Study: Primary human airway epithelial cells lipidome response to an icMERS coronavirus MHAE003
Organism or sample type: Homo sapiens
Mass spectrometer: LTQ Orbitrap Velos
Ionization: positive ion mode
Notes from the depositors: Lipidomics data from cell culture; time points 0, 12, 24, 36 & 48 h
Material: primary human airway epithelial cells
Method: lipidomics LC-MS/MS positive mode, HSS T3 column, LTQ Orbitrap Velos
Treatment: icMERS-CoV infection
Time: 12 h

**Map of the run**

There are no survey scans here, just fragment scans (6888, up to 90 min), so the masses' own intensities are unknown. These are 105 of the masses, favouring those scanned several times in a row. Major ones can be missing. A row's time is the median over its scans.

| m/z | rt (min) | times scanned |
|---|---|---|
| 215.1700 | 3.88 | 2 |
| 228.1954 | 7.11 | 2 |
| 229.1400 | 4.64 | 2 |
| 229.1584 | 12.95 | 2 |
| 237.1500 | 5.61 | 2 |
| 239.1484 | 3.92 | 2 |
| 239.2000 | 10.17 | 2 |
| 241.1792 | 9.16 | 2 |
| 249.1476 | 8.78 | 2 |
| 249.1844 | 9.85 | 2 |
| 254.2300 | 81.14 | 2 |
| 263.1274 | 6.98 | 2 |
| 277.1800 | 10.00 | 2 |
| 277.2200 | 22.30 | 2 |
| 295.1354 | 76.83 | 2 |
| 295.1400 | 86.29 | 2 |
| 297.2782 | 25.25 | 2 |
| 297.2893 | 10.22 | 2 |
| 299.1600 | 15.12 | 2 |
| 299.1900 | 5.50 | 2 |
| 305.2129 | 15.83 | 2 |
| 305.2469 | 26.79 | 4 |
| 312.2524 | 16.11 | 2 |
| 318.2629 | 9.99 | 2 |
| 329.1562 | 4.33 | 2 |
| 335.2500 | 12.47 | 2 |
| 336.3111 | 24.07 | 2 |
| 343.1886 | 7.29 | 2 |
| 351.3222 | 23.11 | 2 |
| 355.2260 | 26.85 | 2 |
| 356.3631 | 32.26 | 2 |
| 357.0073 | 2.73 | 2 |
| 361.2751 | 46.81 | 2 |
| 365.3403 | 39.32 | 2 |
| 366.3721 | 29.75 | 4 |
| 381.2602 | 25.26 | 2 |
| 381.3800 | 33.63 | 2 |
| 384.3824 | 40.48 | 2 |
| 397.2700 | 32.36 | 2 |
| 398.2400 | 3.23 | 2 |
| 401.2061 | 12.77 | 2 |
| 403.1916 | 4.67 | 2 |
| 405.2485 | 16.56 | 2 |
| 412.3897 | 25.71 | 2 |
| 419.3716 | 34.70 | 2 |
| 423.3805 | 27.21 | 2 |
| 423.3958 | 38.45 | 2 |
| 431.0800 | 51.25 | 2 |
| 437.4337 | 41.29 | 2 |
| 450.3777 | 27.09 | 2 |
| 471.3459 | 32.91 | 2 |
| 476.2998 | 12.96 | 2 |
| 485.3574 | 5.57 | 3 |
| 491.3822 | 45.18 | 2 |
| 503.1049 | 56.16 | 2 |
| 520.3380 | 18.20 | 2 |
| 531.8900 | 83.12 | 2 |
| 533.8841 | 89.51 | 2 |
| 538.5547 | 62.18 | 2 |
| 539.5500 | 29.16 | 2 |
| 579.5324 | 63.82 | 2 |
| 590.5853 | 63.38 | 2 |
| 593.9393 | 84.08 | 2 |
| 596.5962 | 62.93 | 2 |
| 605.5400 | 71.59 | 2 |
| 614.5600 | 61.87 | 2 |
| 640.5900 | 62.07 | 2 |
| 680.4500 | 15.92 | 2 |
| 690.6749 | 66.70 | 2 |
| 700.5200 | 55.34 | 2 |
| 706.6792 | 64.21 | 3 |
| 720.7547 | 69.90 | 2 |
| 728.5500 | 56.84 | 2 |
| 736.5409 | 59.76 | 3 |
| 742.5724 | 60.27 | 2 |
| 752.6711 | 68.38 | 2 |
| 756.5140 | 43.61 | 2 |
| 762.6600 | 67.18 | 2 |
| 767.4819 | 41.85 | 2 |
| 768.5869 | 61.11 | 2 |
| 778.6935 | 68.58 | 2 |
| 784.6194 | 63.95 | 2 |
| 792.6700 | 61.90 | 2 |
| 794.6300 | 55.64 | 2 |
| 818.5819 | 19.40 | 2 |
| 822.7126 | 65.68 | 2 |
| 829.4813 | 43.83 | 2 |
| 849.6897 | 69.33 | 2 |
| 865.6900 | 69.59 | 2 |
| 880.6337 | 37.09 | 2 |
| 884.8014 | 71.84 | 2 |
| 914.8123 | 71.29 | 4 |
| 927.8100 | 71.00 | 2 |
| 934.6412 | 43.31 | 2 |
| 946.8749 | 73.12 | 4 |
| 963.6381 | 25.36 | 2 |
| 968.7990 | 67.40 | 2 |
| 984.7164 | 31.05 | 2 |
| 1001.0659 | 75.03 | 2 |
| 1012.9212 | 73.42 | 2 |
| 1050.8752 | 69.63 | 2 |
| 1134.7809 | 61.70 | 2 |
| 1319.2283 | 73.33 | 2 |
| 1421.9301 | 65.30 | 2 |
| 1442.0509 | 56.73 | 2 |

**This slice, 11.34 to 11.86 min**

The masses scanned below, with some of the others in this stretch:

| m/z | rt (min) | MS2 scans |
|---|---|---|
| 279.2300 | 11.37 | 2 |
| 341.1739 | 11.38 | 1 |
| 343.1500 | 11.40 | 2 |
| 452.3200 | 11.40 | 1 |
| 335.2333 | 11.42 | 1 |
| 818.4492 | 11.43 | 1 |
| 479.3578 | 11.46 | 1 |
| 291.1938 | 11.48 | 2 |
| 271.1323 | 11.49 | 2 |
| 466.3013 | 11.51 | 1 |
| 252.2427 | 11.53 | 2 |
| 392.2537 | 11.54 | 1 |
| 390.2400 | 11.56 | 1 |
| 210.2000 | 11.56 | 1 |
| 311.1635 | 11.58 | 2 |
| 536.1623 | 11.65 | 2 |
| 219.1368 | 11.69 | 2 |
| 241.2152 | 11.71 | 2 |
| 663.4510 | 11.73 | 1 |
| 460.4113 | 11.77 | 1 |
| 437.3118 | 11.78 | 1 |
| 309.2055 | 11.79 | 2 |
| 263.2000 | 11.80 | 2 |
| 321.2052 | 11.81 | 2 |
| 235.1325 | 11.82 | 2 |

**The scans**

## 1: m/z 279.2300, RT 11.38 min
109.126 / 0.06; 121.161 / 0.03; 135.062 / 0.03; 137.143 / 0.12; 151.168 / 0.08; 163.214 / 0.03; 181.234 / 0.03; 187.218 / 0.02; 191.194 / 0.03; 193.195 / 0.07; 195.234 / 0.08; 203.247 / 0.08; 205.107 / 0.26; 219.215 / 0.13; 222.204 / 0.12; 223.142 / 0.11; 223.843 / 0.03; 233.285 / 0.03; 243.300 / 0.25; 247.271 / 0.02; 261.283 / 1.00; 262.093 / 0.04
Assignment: The ion is C18H31O2+. This scan alone may not settle the call. Much of the strong signal is not assigned to this ion.

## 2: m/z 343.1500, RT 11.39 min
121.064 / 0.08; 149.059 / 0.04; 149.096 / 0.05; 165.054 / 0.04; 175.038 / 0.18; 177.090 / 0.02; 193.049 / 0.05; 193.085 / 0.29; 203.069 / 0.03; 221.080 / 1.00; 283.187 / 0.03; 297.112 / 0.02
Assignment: Ranked ion formulas (unconfirmed): C15H23N2O7+, score 0.10; C18H24NaO5+, score 0.08.

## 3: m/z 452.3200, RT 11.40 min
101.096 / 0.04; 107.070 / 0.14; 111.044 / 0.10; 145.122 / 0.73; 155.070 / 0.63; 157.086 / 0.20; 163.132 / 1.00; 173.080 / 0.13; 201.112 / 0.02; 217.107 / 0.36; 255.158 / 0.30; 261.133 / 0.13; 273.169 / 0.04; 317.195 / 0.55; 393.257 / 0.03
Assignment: Likely Bis[2-(2-butoxyethoxy)ethyl] hexandioate, CCCCOCCOCCOC(=O)CCCCC(=O)OCCOCCOCCCC (C22H42O8, [M+NH4]+).
Fragment ions: 217.107 = C10H17O5+ | 173.080 = C8H13O4+ | 163.132 = C8H19O3+ | 157.086 = C8H13O3+ | 155.070 = C8H11O3+ | 145.122 = C8H17O2+ | 111.044 = C6H7O2+ | 107.070 = C4H11O3+ | 101.096 = C6H13O+
Candidates for C22H42O8 [M+NH4]+, with the chance of each: Bis[2-(2-butoxyethoxy)ethyl] hexandioate, CCCCOCCOCCOC(=O)CCCCC(=O)OCCOCCOCCCC: 0.72 | bis[2-[2-(2-methylpropoxy)ethoxy]ethyl] hexanedioate, CC(C)COCCOCCOC(=O)CCCCC(=O)OCCOCCOCC(C)C: 0.07 | bis[2-(2-butoxyethoxy)ethyl] 3-methylpentanedioate, CCCCOCCOCCOC(=O)CC(C)CC(=O)OCCOCCOCCCC: 0.03 | not listed: 0.18

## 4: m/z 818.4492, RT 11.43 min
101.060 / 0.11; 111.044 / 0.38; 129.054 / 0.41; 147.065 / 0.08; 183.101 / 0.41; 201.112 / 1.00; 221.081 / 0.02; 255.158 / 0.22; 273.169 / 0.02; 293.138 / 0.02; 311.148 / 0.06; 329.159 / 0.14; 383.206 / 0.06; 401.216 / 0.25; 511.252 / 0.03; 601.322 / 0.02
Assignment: Tentatively O=C1CCCCC(=O)OCCCCOC(=O)CCCCC(=O)OCCCCOC(=O)CCCCC(=O)OCCCCOC(=O)CCCCC(=O)OCCCCO1 (C40H64O16, [M+NH4]+).
Fragment ions: 401.216 = C20H33O8+ | 383.206 = C20H31O7+ | 329.159 = C16H25O7+ | 311.148 = C16H23O6+ | 255.158 = C14H23O4+ | 201.112 = C10H17O4+ | 183.101 = C10H15O3+ | 147.065 = C6H11O4+ | 129.054 = C6H9O3+ | 111.044 = C6H7O2+ | 101.060 = C5H9O2+
Candidates for C40H64O16 [M+NH4]+, with the chance of each: O=C1CCCCC(=O)OCCCCOC(=O)CCCCC(=O)OCCCCOC(=O)CCCCC(=O)OCCCCOC(=O)CCCCC(=O)OCCCCO1: 0.61 | not listed: 0.39

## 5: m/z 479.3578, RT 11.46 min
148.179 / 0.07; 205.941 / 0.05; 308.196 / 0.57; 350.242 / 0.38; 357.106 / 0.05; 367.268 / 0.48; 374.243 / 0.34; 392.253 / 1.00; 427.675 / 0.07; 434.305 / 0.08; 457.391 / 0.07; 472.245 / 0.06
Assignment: Ranked ion formulas (unconfirmed): C26H47N4O4+, score 0.09.

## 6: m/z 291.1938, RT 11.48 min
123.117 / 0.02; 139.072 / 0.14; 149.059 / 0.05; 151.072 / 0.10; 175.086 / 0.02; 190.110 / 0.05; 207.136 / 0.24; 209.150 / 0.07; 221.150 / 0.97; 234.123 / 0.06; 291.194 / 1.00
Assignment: Ion formula probably C18H27O3+. The call may need more than this one scan.

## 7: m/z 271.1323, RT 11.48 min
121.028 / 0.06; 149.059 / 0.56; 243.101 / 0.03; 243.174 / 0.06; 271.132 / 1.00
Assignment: Likely bis(4-ethoxyphenyl)methanone, CCOc1ccc(C(=O)c2ccc(OCC)cc2)cc1 (C17H18O3, [M+H]+).
Fragment ions: 271.132 = C17H19O3+ precursor | 243.101 = C15H15O3+ (loss of C2H4) | 149.059 = C9H9O2+ (loss of C8H10O) | 121.028 = C7H5O2+ (loss of C10H14O)
Candidates for C17H18O3 [M+H]+, with the chance of each: bis(4-ethoxyphenyl)methanone, CCOc1ccc(C(=O)c2ccc(OCC)cc2)cc1: 0.75 | bis(3-ethyl-4-hydroxyphenyl)methanone, CCc1cc(C(=O)c2ccc(O)c(CC)c2)ccc1O: 0.03 | not listed: 0.22

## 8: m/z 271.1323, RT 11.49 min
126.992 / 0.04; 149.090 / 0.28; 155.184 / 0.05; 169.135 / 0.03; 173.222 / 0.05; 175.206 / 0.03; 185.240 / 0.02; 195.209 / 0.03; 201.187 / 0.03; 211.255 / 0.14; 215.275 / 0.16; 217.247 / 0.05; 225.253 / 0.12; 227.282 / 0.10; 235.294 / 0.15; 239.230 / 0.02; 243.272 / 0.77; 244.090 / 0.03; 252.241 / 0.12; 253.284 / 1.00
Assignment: The ion is C17H19O3+. This scan alone may not settle the call. Much of the strong signal is not assigned to this ion.

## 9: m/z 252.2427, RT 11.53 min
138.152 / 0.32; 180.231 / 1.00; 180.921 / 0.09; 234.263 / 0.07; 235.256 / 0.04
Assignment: The ion is C15H30N3+. This scan alone may not settle the call. Much of the strong signal is not assigned to this ion.

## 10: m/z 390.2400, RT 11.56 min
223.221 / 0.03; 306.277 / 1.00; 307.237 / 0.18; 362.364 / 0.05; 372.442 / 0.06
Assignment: Ion formula probably C21H32N3O4+. This scan alone may not settle the call. Much of the strong signal is not assigned to this ion.

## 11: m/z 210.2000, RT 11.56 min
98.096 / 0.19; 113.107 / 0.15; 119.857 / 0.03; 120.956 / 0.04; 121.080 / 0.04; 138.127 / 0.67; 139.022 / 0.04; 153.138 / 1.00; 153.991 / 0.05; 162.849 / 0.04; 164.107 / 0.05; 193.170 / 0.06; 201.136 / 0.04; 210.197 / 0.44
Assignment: Not annotated.

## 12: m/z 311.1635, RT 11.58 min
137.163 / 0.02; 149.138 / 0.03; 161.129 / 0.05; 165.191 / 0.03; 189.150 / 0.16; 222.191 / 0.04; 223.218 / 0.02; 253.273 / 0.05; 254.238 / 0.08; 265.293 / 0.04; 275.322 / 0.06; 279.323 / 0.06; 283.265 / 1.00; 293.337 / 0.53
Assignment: The ion is C20H23O3+. This scan alone may not settle the call. Much of the strong signal is not assigned to this ion.

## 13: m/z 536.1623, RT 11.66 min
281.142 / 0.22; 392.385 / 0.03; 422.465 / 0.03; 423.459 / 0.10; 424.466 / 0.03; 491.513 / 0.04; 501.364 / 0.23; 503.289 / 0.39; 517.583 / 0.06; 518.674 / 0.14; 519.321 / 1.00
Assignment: Likely siloxane background ion. This scan alone may not settle the call.

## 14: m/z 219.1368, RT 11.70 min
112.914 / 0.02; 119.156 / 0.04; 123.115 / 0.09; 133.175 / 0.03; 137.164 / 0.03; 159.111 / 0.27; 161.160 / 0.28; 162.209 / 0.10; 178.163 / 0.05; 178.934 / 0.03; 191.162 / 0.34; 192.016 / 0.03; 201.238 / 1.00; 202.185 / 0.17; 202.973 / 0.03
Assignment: The ion is C14H19O2+. This scan alone may not settle the call. Much of the strong signal is not assigned to this ion.

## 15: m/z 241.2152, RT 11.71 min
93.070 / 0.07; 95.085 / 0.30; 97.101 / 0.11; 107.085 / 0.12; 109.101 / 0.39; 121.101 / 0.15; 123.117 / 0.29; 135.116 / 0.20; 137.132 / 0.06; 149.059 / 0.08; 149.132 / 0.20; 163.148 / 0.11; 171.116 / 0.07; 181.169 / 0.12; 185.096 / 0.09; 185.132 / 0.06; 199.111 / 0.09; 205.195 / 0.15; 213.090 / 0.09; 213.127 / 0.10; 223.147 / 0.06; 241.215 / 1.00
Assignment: Likely formula C15H28O2 ([M+H]+, ion C15H29O2+).
Fragment ions: 241.215 = C15H29O2+ precursor | 205.195 = C15H25+ (loss of 2 H2O) | 163.148 = C12H19+ | 137.132 = C10H17+ (loss of C5H12O2) | 123.117 = C9H15+ (loss of C6H14O2) | 121.101 = C9H13+ | 109.101 = C8H13+ (loss of C7H16O2) | 107.085 = C8H11+ | 97.101 = C7H13+ (loss of C8H16O2) | 95.085 = C7H11+ (loss of C8H18O2) | 93.070 = C7H9+

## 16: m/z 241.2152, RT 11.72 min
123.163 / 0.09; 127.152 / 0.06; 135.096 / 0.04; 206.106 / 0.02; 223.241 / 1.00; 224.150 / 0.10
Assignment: Likely formula C15H28O2 ([M+H]+, ion C15H29O2+). Much of the strong signal is not assigned to this ion.

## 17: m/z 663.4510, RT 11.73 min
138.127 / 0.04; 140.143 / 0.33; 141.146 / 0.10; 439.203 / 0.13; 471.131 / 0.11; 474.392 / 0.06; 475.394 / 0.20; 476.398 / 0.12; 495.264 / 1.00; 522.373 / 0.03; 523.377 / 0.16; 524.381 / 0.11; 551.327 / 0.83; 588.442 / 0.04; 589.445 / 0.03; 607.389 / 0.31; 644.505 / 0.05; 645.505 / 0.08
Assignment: Likely Tris(2,4-di-tert-butylphenyl)phosphate, CC(C)(C)c1ccc(OP(=O)(Oc2ccc(C(C)(C)C)cc2C(C)(C)C)Oc2ccc(C(C)(C)C)cc2C(C)(C)C)c(C(C)(C)C)c1 (C42H63O4P, [M+H]+).
Fragment ions: 607.389 = C38H56O4P+ (loss of C4H8) | 551.327 = C34H48O4P+ (loss of C8H16) | 495.264 = C30H40O4P+ (loss of C12H24) | 475.394 = C34H51O+ (loss of C8H13O3P) | 439.203 = C26H32O4P+
Candidates for C42H63O4P [M+H]+, with the chance of each: Tris(2,4-di-tert-butylphenyl)phosphate, CC(C)(C)c1ccc(OP(=O)(Oc2ccc(C(C)(C)C)cc2C(C)(C)C)Oc2ccc(C(C)(C)C)cc2C(C)(C)C)c(C(C)(C)C)c1: 0.75 | tris(3,5-ditert-butylphenyl) phosphate, CC(C)(C)c1cc(OP(=O)(Oc2cc(C(C)(C)C)cc(C(C)(C)C)c2)Oc2cc(C(C)(C)C)cc(C(C)(C)C)c2)cc(C(C)(C)C)c1: 0.04 | not listed: 0.21

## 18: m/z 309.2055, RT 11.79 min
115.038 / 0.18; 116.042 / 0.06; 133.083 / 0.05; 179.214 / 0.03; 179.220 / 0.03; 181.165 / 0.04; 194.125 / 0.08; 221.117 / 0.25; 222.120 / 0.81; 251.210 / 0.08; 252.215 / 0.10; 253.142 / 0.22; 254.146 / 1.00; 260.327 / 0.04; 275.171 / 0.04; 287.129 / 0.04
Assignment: The ion is C18H29O4+. This scan alone may not settle the call. Much of the strong signal is not assigned to this ion.

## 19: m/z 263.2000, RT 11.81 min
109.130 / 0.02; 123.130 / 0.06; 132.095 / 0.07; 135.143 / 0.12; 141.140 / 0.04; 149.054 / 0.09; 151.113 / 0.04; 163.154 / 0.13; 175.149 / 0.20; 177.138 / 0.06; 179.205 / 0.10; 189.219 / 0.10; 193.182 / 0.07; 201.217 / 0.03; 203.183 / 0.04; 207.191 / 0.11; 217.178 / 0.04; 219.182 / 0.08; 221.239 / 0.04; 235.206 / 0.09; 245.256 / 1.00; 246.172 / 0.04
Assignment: Ion formula probably C17H27O2+. Much of the strong signal is not assigned to this ion.

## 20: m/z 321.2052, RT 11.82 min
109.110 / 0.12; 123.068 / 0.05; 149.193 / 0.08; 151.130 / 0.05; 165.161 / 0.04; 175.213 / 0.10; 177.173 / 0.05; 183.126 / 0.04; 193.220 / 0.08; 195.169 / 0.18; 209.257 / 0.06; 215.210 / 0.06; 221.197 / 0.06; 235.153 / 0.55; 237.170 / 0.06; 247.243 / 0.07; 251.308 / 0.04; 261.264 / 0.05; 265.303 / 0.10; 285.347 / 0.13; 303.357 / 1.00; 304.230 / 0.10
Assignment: Ion formula probably C19H29O4+. This scan alone may not settle the call. Much of the strong signal is not assigned to this ion.

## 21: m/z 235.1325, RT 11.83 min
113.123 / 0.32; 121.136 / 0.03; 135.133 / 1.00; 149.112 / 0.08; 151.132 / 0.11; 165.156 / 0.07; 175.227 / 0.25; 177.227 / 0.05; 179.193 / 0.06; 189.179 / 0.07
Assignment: The ion is C14H19O3+. This scan alone may not settle the call. Much of the strong signal is not assigned to this ion.

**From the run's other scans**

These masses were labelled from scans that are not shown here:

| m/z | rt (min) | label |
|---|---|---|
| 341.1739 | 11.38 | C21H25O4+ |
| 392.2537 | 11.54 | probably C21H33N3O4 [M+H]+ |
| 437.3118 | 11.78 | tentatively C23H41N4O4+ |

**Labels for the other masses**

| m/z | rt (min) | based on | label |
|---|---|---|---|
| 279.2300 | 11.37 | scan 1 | probably C18H31O2+ (the spectrum may be mixed) |
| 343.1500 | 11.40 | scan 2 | unlabelled |
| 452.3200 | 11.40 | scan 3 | likely Bis[2-(2-butoxyethoxy)ethyl] hexandioate, C22H42O8 [M+NH4]+, usually a lab contaminant |
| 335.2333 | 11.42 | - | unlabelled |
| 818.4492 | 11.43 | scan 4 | tentatively O=C1CCCCC(=O)OCCCCOC(=O)CCCCC(=O)OCCCCOC(=O)CCCCC(=O)OCCCCOC(=O)CCCCC(=O)OCCCCO1, C40H64O16 [M+NH4]+, usually a lab contaminant |
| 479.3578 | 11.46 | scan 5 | unlabelled |
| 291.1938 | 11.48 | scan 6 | tentatively C18H27O3+ |
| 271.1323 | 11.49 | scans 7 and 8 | likely bis(4-ethoxyphenyl)methanone, C17H18O3 [M+H]+ |
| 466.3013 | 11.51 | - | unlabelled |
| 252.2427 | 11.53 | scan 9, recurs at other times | probably C15H30N3+ (the spectrum may be mixed) (perhaps background, or a peak's tail) |
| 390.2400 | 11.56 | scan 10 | tentatively C21H32N3O4+ (the spectrum may be mixed) |
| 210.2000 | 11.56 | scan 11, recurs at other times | unlabelled (perhaps background, or a peak's tail) |
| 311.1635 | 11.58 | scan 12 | probably C20H23O3+ (the spectrum may be mixed) |
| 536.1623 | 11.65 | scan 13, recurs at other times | probably a siloxane background ion (perhaps background, or a peak's tail) |
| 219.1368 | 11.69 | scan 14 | probably C14H19O2+ (the spectrum may be mixed) |
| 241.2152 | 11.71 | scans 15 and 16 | probably C15H28O2 [M+H]+ |
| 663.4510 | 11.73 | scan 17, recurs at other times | likely Tris(2,4-di-tert-butylphenyl)phosphate, C42H63O4P [M+H]+, usually a lab contaminant (perhaps background, or a peak's tail) |
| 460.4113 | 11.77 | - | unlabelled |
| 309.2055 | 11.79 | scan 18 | probably C18H29O4+ (the spectrum may be mixed) |
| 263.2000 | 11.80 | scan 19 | tentatively C17H27O2+ (the spectrum may be mixed) |
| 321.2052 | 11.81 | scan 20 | tentatively C19H29O4+ (the spectrum may be mixed) |
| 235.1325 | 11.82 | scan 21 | probably C14H19O3+ (the spectrum may be mixed) |